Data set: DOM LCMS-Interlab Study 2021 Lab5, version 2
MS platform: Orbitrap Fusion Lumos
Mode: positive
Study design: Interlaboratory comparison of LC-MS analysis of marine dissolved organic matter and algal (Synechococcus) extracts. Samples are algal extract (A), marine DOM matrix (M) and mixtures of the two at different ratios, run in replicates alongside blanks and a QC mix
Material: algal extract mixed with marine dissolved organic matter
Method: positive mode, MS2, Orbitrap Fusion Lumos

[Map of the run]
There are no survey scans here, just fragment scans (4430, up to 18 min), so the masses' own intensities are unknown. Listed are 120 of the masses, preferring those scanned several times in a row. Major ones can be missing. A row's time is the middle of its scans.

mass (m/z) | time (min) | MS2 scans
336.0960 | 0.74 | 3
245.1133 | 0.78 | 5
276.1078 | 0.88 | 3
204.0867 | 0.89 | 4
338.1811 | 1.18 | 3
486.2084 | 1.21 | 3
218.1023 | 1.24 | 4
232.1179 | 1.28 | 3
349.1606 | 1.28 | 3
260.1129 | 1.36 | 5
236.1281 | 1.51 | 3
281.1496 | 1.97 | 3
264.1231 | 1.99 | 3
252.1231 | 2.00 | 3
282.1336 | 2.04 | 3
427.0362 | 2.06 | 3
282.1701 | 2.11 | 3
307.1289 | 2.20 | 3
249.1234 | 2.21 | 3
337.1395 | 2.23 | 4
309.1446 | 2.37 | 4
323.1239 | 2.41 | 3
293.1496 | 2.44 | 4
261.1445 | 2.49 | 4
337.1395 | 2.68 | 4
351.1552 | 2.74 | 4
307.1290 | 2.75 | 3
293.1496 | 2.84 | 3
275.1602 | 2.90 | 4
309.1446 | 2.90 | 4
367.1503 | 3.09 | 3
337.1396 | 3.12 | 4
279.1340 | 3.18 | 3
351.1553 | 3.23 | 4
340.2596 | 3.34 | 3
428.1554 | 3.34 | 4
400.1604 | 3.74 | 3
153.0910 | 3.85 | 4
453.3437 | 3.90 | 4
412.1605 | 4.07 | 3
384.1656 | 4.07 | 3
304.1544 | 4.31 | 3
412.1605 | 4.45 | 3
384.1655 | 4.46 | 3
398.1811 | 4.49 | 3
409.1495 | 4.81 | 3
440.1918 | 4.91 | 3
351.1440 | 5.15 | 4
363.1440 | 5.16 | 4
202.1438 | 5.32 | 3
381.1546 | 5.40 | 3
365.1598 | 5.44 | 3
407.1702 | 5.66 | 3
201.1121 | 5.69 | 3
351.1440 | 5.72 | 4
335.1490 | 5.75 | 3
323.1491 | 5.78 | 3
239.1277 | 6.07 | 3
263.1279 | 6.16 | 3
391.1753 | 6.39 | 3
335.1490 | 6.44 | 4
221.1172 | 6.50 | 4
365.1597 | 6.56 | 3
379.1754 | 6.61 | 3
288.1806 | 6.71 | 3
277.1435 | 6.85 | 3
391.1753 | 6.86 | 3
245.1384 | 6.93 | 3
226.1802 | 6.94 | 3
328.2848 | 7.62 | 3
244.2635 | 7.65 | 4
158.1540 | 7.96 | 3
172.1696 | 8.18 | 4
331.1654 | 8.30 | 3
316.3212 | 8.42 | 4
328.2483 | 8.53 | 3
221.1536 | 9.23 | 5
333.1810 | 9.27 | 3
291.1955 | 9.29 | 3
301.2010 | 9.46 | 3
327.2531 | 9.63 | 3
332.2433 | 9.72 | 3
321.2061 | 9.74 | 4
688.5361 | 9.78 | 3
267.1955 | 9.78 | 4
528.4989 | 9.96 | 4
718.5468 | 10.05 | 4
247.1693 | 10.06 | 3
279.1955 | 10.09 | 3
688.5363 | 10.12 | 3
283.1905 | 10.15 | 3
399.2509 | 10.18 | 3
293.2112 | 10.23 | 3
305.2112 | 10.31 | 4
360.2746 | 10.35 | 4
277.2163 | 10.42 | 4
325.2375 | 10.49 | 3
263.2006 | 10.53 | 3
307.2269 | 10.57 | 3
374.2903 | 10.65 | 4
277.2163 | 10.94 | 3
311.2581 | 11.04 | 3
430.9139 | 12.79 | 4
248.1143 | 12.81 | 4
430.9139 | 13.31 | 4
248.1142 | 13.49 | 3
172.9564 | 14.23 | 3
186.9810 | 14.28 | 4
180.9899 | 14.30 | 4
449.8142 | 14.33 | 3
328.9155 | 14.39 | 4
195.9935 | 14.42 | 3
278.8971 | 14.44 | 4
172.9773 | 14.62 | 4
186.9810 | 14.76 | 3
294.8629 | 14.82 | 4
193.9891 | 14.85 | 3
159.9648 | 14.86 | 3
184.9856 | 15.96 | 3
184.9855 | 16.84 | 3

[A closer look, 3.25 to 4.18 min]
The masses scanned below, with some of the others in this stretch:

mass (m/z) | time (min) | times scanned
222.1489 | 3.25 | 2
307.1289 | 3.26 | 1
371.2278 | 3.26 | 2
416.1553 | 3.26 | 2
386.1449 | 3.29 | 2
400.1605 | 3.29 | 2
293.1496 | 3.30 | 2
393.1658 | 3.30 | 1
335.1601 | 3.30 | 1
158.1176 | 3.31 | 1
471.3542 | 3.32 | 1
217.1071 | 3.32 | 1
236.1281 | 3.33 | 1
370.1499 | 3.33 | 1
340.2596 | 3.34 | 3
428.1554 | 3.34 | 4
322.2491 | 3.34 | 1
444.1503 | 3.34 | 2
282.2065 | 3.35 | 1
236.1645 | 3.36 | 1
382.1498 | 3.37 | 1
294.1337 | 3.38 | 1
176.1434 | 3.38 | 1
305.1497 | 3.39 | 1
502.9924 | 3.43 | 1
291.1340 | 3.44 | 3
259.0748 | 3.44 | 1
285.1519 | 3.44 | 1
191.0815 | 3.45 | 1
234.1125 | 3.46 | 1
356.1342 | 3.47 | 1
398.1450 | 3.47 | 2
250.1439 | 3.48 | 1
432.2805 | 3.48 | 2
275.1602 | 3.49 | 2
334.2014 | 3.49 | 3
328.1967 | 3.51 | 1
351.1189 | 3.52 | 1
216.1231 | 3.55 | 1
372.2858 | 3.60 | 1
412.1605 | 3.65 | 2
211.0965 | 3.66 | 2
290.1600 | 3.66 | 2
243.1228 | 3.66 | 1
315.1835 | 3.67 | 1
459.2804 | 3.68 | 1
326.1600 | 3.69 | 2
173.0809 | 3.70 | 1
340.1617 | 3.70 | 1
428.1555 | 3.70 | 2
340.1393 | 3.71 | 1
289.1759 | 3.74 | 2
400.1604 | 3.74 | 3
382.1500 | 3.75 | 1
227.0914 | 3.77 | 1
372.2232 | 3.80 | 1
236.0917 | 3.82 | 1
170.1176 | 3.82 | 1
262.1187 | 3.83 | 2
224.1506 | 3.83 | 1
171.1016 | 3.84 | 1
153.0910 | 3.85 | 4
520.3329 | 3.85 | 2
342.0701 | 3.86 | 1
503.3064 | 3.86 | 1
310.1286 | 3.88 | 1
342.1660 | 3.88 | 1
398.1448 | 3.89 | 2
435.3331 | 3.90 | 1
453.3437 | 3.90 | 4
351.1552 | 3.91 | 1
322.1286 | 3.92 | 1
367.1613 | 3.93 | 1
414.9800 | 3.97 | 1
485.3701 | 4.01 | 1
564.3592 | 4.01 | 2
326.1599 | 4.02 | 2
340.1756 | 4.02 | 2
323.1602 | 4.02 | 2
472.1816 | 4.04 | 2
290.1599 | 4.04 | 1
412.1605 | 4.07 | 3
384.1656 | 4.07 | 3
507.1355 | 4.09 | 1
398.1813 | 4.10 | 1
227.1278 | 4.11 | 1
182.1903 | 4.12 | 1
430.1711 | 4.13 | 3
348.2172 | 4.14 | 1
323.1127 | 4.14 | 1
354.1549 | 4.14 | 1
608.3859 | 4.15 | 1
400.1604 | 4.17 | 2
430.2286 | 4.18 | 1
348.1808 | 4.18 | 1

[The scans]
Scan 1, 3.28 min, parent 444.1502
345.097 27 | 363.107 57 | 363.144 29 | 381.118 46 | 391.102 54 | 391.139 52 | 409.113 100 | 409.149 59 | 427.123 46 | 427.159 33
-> Likely formula C19H22O11 ([M+NH4]+, ion C19H26NO11+).
Peaks: m/z 427.123 C19H23O11+ loss of NH3 | m/z 409.113 C19H21O10+ loss of H2O + NH3 | m/z 391.102 C19H19O9+ loss of 2 H2O + NH3 | m/z 381.118 C18H21O9+ loss of CH5NO2 | m/z 363.107 C18H19O8+ | m/z 345.097 C18H17O7+
Candidates for C19H22O11 [M+NH4]+, with the chance of each: CC(C)(C)C1CC2OC(=O)C34OC5OC(=O)C(O)C51C23C(O)C1OC(=O)C(O)C14O (10%) | other (90%)

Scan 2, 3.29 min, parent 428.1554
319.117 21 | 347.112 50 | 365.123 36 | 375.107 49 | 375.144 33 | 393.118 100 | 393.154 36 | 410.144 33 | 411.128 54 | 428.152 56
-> The ion is C19H26NO10+.
Peaks: m/z 428.152 C19H26NO10+ precursor | m/z 411.128 C19H23O10+ loss of NH3 | m/z 410.144 C19H24NO9+ loss of H2O | m/z 393.118 C19H21O9+ loss of H2O + NH3 | m/z 375.107 C19H19O8+ loss of 2 H2O + NH3 | m/z 365.123 C18H21O8+ loss of CH5NO2 | m/z 347.112 C18H19O7+ | m/z 319.117 C17H19O6+

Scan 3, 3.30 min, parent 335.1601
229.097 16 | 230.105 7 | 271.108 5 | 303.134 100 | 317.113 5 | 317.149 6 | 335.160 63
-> The ion is C17H23N2O5+.
Peaks: m/z 335.160 C17H23N2O5+ precursor | m/z 317.149 C17H21N2O4+ loss of H2O | m/z 303.134 C16H19N2O4+ loss of CH4O | m/z 271.108 C15H15N2O3+ | m/z 229.097 C13H13N2O2+

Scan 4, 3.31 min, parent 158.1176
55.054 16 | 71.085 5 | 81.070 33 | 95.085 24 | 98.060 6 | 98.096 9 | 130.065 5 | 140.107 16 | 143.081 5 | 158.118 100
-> Likely formula C8H15NO2 ([M+H]+, ion C8H16NO2+).
Peaks: m/z 158.118 C8H16NO2+ precursor | m/z 140.107 C8H14NO+ loss of H2O | m/z 98.096 C6H12N+ loss of C2H4O2 | m/z 98.060 C5H8NO+ loss of C3H8O | m/z 95.085 C7H11+ loss of CH5NO2 | m/z 81.070 C6H9+ loss of C2H7NO2 | m/z 71.085 C5H11+ loss of C3H5NO2 | m/z 55.054 C4H7+

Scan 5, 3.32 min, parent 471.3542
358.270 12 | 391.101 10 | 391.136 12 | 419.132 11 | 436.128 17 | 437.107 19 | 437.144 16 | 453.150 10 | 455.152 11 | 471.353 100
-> No formula scored well. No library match.

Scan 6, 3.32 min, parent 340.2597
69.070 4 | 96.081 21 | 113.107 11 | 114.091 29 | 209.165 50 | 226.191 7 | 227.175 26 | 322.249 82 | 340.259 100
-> Likely O=C1CCCCCNC(=O)CCCCCNC(=O)CCCCCN1 (C18H33N3O3, [M+H]+).
Peaks: m/z 340.259 C18H34N3O3+ precursor | m/z 322.249 C18H32N3O2+ loss of H2O | m/z 227.175 C12H23N2O2+ | m/z 226.191 C12H24N3O+ | m/z 209.165 C12H21N2O+ | m/z 114.091 C6H12NO+ | m/z 113.107 C6H13N2+ | m/z 96.081 C6H10N+ | m/z 69.070 C5H9+
Candidates for C18H33N3O3 [M+H]+, with the chance of each: O=C1CCCCCNC(=O)CCCCCNC(=O)CCCCCN1 (75%) | other (25%)

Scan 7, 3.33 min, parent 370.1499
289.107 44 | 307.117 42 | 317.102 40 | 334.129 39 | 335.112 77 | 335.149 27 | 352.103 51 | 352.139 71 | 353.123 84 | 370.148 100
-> Ion formula probably C17H24NO8+.
Peaks: m/z 370.148 C17H24NO8+ precursor | m/z 353.123 C17H21O8+ loss of NH3 | m/z 352.139 C17H22NO7+ loss of H2O | m/z 335.112 C17H19O7+ loss of H2O + NH3 | m/z 334.129 C17H20NO6+ loss of 2 H2O | m/z 317.102 C17H17O6+ loss of 2 H2O + NH3 | m/z 307.117 C16H19O6+ loss of CH5NO2 | m/z 289.107 C16H17O5+

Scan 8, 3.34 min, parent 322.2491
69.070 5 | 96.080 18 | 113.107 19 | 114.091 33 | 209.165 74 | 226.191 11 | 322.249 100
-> Appears at about the same time as scan 6, and the two masses fit one molecule, C18H33N3O3, as [M+H]+ there and [M+H-H2O]+ here. The ion is then C18H32N3O2+.
Peaks: m/z 322.249 C18H32N3O2+ precursor | m/z 226.191 C12H24N3O+ loss of C6H8O | m/z 209.165 C12H21N2O+ | m/z 114.091 C6H12NO+ | m/z 113.107 C6H13N2+ | m/z 96.080 C6H10N+ | m/z 69.070 C5H9+

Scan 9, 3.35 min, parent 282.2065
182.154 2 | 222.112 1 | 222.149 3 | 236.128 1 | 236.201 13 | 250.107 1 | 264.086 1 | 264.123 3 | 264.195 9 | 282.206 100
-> The ion is C16H28NO3+.
Peaks: m/z 282.206 C16H28NO3+ precursor | m/z 264.195 C16H26NO2+ loss of H2O | m/z 236.201 C15H26NO+ loss of CH2O2 | m/z 222.149 C13H20NO2+ loss of C3H8O | m/z 182.154 C11H20NO+

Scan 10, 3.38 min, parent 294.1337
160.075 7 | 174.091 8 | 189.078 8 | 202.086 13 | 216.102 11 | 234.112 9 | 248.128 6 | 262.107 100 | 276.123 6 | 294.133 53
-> Likely formula C15H19NO5 ([M+H]+, ion C15H20NO5+).
Peaks: m/z 294.133 C15H20NO5+ precursor | m/z 276.123 C15H18NO4+ loss of H2O | m/z 262.107 C14H16NO4+ loss of CH4O | m/z 248.128 C14H18NO3+ loss of CH2O2 | m/z 234.112 C13H16NO3+ loss of C2H4O2 | m/z 216.102 C13H14NO2+ loss of C2H6O3 | m/z 202.086 C12H12NO2+ loss of C3H8O3 | m/z 174.091 C11H12NO+ | m/z 160.075 C10H10NO+

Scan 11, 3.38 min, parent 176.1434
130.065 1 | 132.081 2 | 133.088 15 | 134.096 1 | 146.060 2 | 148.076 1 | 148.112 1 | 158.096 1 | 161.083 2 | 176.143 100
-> The ion is C12H18N+.
Peaks: m/z 176.143 C12H18N+ precursor | m/z 148.112 C10H14N+ loss of C2H4 | m/z 134.096 C9H12N+ loss of C3H6 | m/z 132.081 C9H10N+ loss of C3H8

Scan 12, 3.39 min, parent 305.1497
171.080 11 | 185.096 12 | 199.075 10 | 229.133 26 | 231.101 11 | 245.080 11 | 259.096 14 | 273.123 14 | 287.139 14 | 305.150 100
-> Ion formula probably C16H21N2O4+. May be an in-source fragment.
Peaks: m/z 305.150 C16H21N2O4+ precursor | m/z 287.139 C16H19N2O3+ loss of H2O | m/z 273.123 C15H17N2O3+ loss of CH4O | m/z 259.096 C15H15O4+ loss of CH6N2 | m/z 245.080 C14H13O4+ loss of C2H8N2 | m/z 231.101 C14H15O3+ loss of C2H6N2O | m/z 229.133 C14H17N2O+ loss of C2H4O3 | m/z 199.075 C13H11O2+ | m/z 185.096 C13H13O+ | m/z 171.080 C12H11O+

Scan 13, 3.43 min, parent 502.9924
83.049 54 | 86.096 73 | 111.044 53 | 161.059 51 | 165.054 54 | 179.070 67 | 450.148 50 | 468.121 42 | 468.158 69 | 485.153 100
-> Small ions: 111.044 C6H7O2+, 86.096 C5H12N+, 83.049 C5H7O+. No formula scored well. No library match.

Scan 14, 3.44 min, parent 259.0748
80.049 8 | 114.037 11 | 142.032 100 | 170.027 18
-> Likely formula C10H14N2O4S ([M+H]+, ion C10H15N2O4S+).
Peaks: m/z 170.027 C7H8NO2S+ loss of C3H7NO2 | m/z 142.032 C6H8NOS+ | m/z 114.037 C5H8NS+ | m/z 80.049 C5H6N+

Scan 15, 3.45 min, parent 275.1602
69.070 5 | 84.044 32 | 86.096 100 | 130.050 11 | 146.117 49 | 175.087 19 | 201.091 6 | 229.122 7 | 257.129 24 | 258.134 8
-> Likely formula C12H22N2O5 ([M+H]+, ion C12H23N2O5+).
Peaks: m/z 175.087 C10H11N2O+ | m/z 146.117 C7H16NO2+ | m/z 130.050 C5H8NO3+ | m/z 86.096 C5H12N+ | m/z 84.044 C4H6NO+ | m/z 69.070 C5H9+

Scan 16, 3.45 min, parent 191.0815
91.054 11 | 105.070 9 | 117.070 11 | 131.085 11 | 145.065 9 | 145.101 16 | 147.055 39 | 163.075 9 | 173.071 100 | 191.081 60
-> The ion is C10H11N2O2+.
Peaks: m/z 191.081 C10H11N2O2+ precursor | m/z 173.071 C10H9N2O+ loss of H2O | m/z 147.055 C8H7N2O+ loss of C2H4O | m/z 117.070 C9H9+ loss of CH2N2O2 | m/z 105.070 C8H9+ loss of C2H2N2O2 | m/z 91.054 C7H7+

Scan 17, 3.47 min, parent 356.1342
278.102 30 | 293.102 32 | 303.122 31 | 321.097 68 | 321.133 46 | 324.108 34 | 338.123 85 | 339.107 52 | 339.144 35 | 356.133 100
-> The ion is C16H22NO8+.
Peaks: m/z 356.133 C16H22NO8+ precursor | m/z 339.107 C16H19O8+ loss of NH3 | m/z 338.123 C16H20NO7+ loss of H2O | m/z 324.108 C15H18NO7+ loss of CH4O | m/z 321.097 C16H17O7+ loss of H2O + NH3 | m/z 293.102 C15H17O6+ loss of CH5NO2 | m/z 278.102 C14H16NO5+ loss of C2H6O3

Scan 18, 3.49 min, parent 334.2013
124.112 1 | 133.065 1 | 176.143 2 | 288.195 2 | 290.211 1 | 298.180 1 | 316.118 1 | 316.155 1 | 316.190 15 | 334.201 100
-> Likely formula C19H27NO4 ([M+H]+, ion C19H28NO4+).
Peaks: m/z 334.201 C19H28NO4+ precursor | m/z 316.190 C19H26NO3+ loss of H2O | m/z 298.180 C19H24NO2+ loss of 2 H2O | m/z 290.211 C18H28NO2+ loss of CO2 | m/z 288.195 C18H26NO2+ loss of CH2O2 | m/z 176.143 C12H18N+ | m/z 133.065 C9H9O+ | m/z 124.112 C8H14N+

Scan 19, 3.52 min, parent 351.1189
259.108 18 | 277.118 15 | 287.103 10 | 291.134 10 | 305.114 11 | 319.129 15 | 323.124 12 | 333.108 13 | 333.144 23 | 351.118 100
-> Losses from the precursor: H2O to 333.108, CO to 323.124, CH2O2 + H2O to 287.103, C2H2O3 to 277.118. No formula scored well. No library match.

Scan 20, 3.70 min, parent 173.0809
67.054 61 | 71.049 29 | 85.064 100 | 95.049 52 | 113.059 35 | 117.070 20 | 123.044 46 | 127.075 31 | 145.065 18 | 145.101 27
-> Likely formula C8H12O4 ([M+H]+, ion C8H13O4+).
Peaks: m/z 127.075 C7H11O2+ loss of CH2O2 | m/z 123.044 C7H7O2+ | m/z 113.059 C6H9O2+ loss of C2H4O2 | m/z 95.049 C6H7O+ loss of C2H6O3 | m/z 85.064 C5H9O+ loss of C3H4O3 | m/z 71.049 C4H7O+ | m/z 67.054 C5H7+

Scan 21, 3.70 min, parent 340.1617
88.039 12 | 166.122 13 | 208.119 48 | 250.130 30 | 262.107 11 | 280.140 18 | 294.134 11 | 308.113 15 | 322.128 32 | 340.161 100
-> Losses from the precursor: C2H4O2 to 280.140, C5H8O4 to 208.119. Small ions: 166.122 C10H16NO+, 88.039 C3H6NO2+. No formula scored well. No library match.

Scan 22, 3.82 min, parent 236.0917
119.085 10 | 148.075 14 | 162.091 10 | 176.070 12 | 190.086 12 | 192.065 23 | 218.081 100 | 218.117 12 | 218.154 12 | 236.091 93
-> The ion is C12H14NO4+.
Peaks: m/z 236.091 C12H14NO4+ precursor | m/z 218.081 C12H12NO3+ loss of H2O | m/z 192.065 C10H10NO3+ loss of C2H4O | m/z 190.086 C11H12NO2+ loss of CH2O2 | m/z 176.070 C10H10NO2+ loss of C2H4O2 | m/z 162.091 C10H12NO+ loss of C2H2O3 | m/z 148.075 C9H10NO+ loss of C3H4O3 | m/z 119.085 C9H11+

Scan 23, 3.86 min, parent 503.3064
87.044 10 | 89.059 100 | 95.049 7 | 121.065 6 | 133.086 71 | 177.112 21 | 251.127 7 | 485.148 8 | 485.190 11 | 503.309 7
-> C22H46O12, seen as [M+H]+; assigned to undecaethylene glycol, OCCOCCOCCOCCOCCOCCOCCOCCOCCOCCOCCO.
Peaks: m/z 503.309 C22H47O12+ precursor | m/z 251.127 C14H19O4+ | m/z 177.112 C8H17O4+ (*CCOCCOCCOCCO) | m/z 133.086 C6H13O3+ (*CCOCCOCCO) | m/z 121.065 C8H9O+ | m/z 95.049 C6H7O+ | m/z 89.059 C4H9O2+ (*CCOCCO) | m/z 87.044 C4H7O2+
Candidates for C22H46O12 [M+H]+, with the chance of each: undecaethylene glycol, OCCOCCOCCOCCOCCOCCOCCOCCOCCOCCOCCO (92%) | other (8%)

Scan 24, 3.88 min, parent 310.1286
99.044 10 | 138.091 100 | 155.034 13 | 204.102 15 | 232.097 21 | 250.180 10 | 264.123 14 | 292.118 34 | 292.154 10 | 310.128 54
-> The ion is C15H20NO6+.
Peaks: m/z 310.128 C15H20NO6+ precursor | m/z 292.118 C15H18NO5+ loss of H2O | m/z 264.123 C14H18NO4+ loss of CH2O2 | m/z 232.097 C13H14NO3+ loss of C2H6O3 | m/z 204.102 C12H14NO2+ | m/z 155.034 C7H7O4+ | m/z 138.091 C8H12NO+ | m/z 99.044 C5H7O2+

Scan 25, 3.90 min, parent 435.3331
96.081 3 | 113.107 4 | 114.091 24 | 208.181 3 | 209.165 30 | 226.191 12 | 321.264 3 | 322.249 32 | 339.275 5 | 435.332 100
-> Ion formula probably C24H43N4O3+.
Peaks: m/z 435.332 C24H43N4O3+ precursor | m/z 339.275 C18H35N4O2+ loss of C6H8O | m/z 322.249 C18H32N3O2+ | m/z 321.264 C18H33N4O+ | m/z 226.191 C12H24N3O+ | m/z 209.165 C12H21N2O+ | m/z 208.181 C12H22N3+ | m/z 114.091 C6H12NO+ | m/z 113.107 C6H13N2+ | m/z 96.081 C6H10N+

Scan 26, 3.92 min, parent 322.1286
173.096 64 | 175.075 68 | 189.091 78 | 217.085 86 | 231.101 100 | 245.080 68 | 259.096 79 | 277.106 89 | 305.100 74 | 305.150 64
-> The ion is C16H20NO6+.
Peaks: m/z 277.106 C15H17O5+ loss of CH3NO | m/z 259.096 C15H15O4+ loss of CH5NO2 | m/z 245.080 C14H13O4+ loss of C2H7NO2 | m/z 231.101 C14H15O3+ loss of C2H5NO3 | m/z 217.085 C13H13O3+ | m/z 189.091 C12H13O2+ | m/z 175.075 C11H11O2+ | m/z 173.096 C12H13O+

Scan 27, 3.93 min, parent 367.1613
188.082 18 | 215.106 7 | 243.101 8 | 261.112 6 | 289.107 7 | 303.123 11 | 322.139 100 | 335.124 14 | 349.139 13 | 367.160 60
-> Losses from the precursor: CH3NO to 322.139. Candidate ion formulas, none certain: C16H23N4O6+ 0.12. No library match.

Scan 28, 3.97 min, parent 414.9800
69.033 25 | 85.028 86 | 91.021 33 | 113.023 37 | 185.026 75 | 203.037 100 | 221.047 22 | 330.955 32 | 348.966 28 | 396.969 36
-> Losses from the precursor: H2O to 396.969. Small ions: 113.023 C5H5O3+, 85.028 C4H5O2+, 69.033 C4H5O+. No formula scored well. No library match.

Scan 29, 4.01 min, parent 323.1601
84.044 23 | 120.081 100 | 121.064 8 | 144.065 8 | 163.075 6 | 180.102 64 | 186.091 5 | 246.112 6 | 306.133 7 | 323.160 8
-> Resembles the [M+H]+ spectrum of 3-amino-4-((1-methoxy-1-oxo-3-phenylpropan-2-yl)amino)-2-oxobutanoic acid pentanoyl chloride (CCCCC(=O)NC(CNC(Cc1ccccc1)C(=O)OC)C(=O)C(=O)O, m/z 379.1864); the precursor differs by -C3H4O. 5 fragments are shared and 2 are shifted. Likely C16H22N2O5, observed as [M+H]+. The scaffold is a hypothesis.
Peaks: m/z 323.160 C16H23N2O5+ precursor | m/z 180.102 C10H14NO2+ | m/z 163.075 C10H11O2+ | m/z 144.065 C6H10NO3+ | m/z 121.064 C8H9O+ | m/z 120.081 C8H10N+

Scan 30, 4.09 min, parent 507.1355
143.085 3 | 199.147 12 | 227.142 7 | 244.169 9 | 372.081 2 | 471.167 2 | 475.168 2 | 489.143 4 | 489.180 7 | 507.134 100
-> Small ions: 143.085 C11H11+. No formula scored well. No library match.

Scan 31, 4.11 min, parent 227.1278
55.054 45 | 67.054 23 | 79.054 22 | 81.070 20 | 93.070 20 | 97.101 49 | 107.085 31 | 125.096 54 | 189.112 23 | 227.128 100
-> The ion is C12H19O4+. This scan alone may not settle the call.
Peaks: m/z 227.128 C12H19O4+ precursor | m/z 189.112 C9H17O4+ loss of C3H2 | m/z 125.096 C8H13O+ | m/z 107.085 C8H11+ | m/z 97.101 C7H13+ | m/z 93.070 C7H9+ | m/z 81.070 C6H9+ | m/z 79.054 C6H7+ | m/z 67.054 C5H7+ | m/z 55.054 C4H7+

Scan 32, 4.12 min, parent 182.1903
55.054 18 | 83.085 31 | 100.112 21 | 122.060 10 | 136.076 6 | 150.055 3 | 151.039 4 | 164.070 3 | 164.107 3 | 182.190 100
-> The ion is C12H24N+.
Peaks: m/z 182.190 C12H24N+ precursor | m/z 100.112 C6H14N+ loss of C6H10 | m/z 83.085 C6H11+ loss of C6H13N | m/z 55.054 C4H7+

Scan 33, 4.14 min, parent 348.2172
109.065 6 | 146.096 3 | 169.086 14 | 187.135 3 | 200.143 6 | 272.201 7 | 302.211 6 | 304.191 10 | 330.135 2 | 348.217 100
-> Likely formula C20H29NO4 ([M+H]+, ion C20H30NO4+).
Peaks: m/z 348.217 C20H30NO4+ precursor | m/z 304.191 C18H26NO3+ loss of C2H4O | m/z 302.211 C19H28NO2+ loss of CH2O2 | m/z 272.201 C18H26NO+ loss of C2H4O3 | m/z 200.143 C14H18N+ | m/z 187.135 C13H17N+• | m/z 169.086 C9H13O3+ | m/z 146.096 C10H12N+ | m/z 109.065 C7H9O+

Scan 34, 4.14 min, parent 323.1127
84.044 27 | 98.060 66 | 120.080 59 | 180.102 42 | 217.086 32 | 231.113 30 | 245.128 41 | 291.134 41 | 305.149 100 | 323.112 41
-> Likely calcium adduct ion: CaC10H23N2O7+.

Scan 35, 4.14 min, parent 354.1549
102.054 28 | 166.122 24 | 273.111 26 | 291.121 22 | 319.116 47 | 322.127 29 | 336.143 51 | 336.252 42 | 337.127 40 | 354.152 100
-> The ion is C17H24NO7+.
Peaks: m/z 354.152 C17H24NO7+ precursor | m/z 337.127 C17H21O7+ loss of NH3 | m/z 336.143 C17H22NO6+ loss of H2O | m/z 322.127 C16H20NO6+ loss of CH4O | m/z 319.116 C17H19O6+ loss of H2O + NH3 | m/z 291.121 C16H19O5+ loss of CH5NO2 | m/z 273.111 C16H17O4+ | m/z 166.122 C10H16NO+ | m/z 102.054 C4H8NO2+

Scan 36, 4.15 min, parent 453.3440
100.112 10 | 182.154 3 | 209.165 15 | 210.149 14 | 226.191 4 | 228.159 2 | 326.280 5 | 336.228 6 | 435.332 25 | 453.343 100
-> The ion is C24H45N4O4+. Likely class: Lactams.
Peaks: m/z 453.343 C24H45N4O4+ precursor | m/z 435.332 C24H43N4O3+ loss of H2O | m/z 336.228 C18H30N3O3+ | m/z 326.280 C18H36N3O2+ | m/z 228.159 C12H22NO3+ | m/z 226.191 C12H24N3O+ | m/z 210.149 C12H20NO2+ | m/z 209.165 C12H21N2O+ | m/z 182.154 C11H20NO+ | m/z 100.112 C6H14N+

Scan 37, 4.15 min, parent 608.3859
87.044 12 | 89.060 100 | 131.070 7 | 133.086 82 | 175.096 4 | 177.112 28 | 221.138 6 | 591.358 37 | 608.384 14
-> C26H54O14, [M+NH4]+: HO-PEG13-OH or an isomer (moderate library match). OCCOCCOCCOCCOCCOCCOCCOCCOCCOCCOCCOCCOCCO.
Peaks: m/z 608.384 C26H58NO14+ precursor | m/z 221.138 C10H21O5+ | m/z 177.112 C8H17O4+ | m/z 133.086 C6H13O3+ | m/z 89.060 C4H9O2+ | m/z 87.044 C4H7O2+

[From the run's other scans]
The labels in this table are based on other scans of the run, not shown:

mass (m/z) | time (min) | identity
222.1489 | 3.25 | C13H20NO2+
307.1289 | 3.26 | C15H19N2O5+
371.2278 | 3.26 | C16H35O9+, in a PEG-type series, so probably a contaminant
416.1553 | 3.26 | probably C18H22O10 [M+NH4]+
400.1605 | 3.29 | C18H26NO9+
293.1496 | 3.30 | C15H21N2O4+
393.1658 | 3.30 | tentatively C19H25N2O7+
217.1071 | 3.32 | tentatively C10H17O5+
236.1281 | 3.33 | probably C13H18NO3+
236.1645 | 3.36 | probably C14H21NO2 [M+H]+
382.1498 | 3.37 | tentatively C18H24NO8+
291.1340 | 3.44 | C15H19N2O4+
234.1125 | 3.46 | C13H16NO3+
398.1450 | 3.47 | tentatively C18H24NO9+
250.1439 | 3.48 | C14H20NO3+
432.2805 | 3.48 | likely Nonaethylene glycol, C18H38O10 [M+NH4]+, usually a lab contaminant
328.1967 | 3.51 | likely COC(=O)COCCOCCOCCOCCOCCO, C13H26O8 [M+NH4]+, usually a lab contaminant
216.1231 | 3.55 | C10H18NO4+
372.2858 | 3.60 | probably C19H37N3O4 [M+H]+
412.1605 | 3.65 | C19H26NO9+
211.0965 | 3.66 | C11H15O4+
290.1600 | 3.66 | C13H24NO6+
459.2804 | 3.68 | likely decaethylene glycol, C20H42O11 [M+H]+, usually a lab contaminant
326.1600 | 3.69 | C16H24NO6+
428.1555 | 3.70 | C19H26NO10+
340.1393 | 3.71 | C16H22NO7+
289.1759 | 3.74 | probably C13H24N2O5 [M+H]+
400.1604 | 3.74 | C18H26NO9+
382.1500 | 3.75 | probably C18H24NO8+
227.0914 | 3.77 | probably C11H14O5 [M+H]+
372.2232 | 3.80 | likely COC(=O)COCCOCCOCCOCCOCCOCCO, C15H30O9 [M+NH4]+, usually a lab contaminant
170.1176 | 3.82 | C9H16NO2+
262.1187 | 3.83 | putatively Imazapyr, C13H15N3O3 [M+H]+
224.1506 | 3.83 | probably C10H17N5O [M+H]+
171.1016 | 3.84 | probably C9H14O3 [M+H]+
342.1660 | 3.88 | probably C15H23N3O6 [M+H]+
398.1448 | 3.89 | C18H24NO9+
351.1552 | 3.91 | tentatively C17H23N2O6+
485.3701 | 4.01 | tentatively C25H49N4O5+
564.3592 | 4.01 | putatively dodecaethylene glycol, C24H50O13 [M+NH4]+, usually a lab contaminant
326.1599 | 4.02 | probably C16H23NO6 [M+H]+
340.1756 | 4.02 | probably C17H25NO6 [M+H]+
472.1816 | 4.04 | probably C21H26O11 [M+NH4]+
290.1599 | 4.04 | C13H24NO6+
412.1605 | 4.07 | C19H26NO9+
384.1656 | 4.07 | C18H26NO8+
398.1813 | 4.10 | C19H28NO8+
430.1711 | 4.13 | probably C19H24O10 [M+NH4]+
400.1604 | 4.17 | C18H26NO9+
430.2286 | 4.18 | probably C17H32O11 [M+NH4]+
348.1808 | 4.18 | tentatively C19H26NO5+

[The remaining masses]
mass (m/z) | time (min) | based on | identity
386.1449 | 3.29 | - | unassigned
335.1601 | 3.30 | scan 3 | C17H23N2O5+
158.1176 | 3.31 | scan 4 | probably C8H15NO2 [M+H]+
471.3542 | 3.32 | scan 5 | unassigned
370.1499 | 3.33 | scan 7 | tentatively C17H24NO8+
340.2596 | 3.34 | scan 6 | likely O=C1CCCCCNC(=O)CCCCCNC(=O)CCCCCN1, C18H33N3O3 [M+H]+, usually a lab contaminant
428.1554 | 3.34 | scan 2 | C19H26NO10+
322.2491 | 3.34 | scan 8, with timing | probably [M+H-H2O]+ of the molecule that gives 340.2596 (likely O=C1CCCCCNC(=O)CCCCCNC(=O)CCCCCN1), usually a lab contaminant
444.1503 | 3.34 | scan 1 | probably C19H22O11 [M+NH4]+
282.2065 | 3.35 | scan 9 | C16H28NO3+
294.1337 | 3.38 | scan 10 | probably C15H19NO5 [M+H]+
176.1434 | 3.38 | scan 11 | C12H18N+
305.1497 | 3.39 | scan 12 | tentatively C16H21N2O4+
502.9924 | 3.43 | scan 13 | unassigned
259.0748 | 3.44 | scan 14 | probably C10H14N2O4S [M+H]+
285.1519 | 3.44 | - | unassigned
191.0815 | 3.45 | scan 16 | C10H11N2O2+
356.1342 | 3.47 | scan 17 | C16H22NO8+
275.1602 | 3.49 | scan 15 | probably C12H22N2O5 [M+H]+
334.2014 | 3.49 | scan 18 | probably C19H27NO4 [M+H]+
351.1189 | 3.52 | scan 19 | unassigned
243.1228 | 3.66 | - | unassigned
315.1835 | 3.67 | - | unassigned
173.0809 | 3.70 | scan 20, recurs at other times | probably C8H12O4 [M+H]+ (perhaps background, or a peak's tail)
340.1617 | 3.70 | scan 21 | unassigned
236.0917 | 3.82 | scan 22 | C12H14NO4+
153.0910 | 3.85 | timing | probably [M+H-H2O]+ of the molecule that gives 171.1016 (C9H14O3)
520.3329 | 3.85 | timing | probably [M+NH4]+ of the molecule that gives 503.3064 (undecaethylene glycol), usually a lab contaminant
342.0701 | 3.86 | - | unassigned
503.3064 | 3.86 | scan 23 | undecaethylene glycol, C22H46O12 [M+H]+, usually a lab contaminant
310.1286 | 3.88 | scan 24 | C15H20NO6+
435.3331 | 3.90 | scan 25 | tentatively C24H43N4O3+
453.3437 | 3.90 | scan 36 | C24H45N4O4+
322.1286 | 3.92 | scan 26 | C16H20NO6+
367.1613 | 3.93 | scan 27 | unassigned
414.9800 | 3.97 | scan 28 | unassigned
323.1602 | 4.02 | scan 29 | probably C16H22N2O5 [M+H]+
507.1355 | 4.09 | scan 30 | unassigned
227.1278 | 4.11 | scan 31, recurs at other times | probably C12H19O4+ (perhaps background, or a peak's tail)
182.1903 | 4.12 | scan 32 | C12H24N+
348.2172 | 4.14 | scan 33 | probably C20H29NO4 [M+H]+
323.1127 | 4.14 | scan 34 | probably a calcium adduct ion
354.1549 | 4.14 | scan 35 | C17H24NO7+
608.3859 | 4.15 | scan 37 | tentatively HO-PEG13-OH or an isomer, C26H54O14 [M+NH4]+, usually a lab contaminant

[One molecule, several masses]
- At 3.34 min, 2 masses probably come from one molecule, likely O=C1CCCCCNC(=O)CCCCCNC(=O)CCCCCN1 (C18H33N3O3), usually a lab contaminant: 340.2596 [M+H]+ and 322.2491 [M+H-H2O]+.
- At 3.84 min, 2 masses probably come from one molecule, C9H14O3: 171.1016 [M+H]+ and 153.0910 [M+H-H2O]+.
- At 3.86 min, 2 masses probably come from one molecule, undecaethylene glycol (C22H46O12), usually a lab contaminant: 503.3064 [M+H]+ and 520.3329 [M+NH4]+.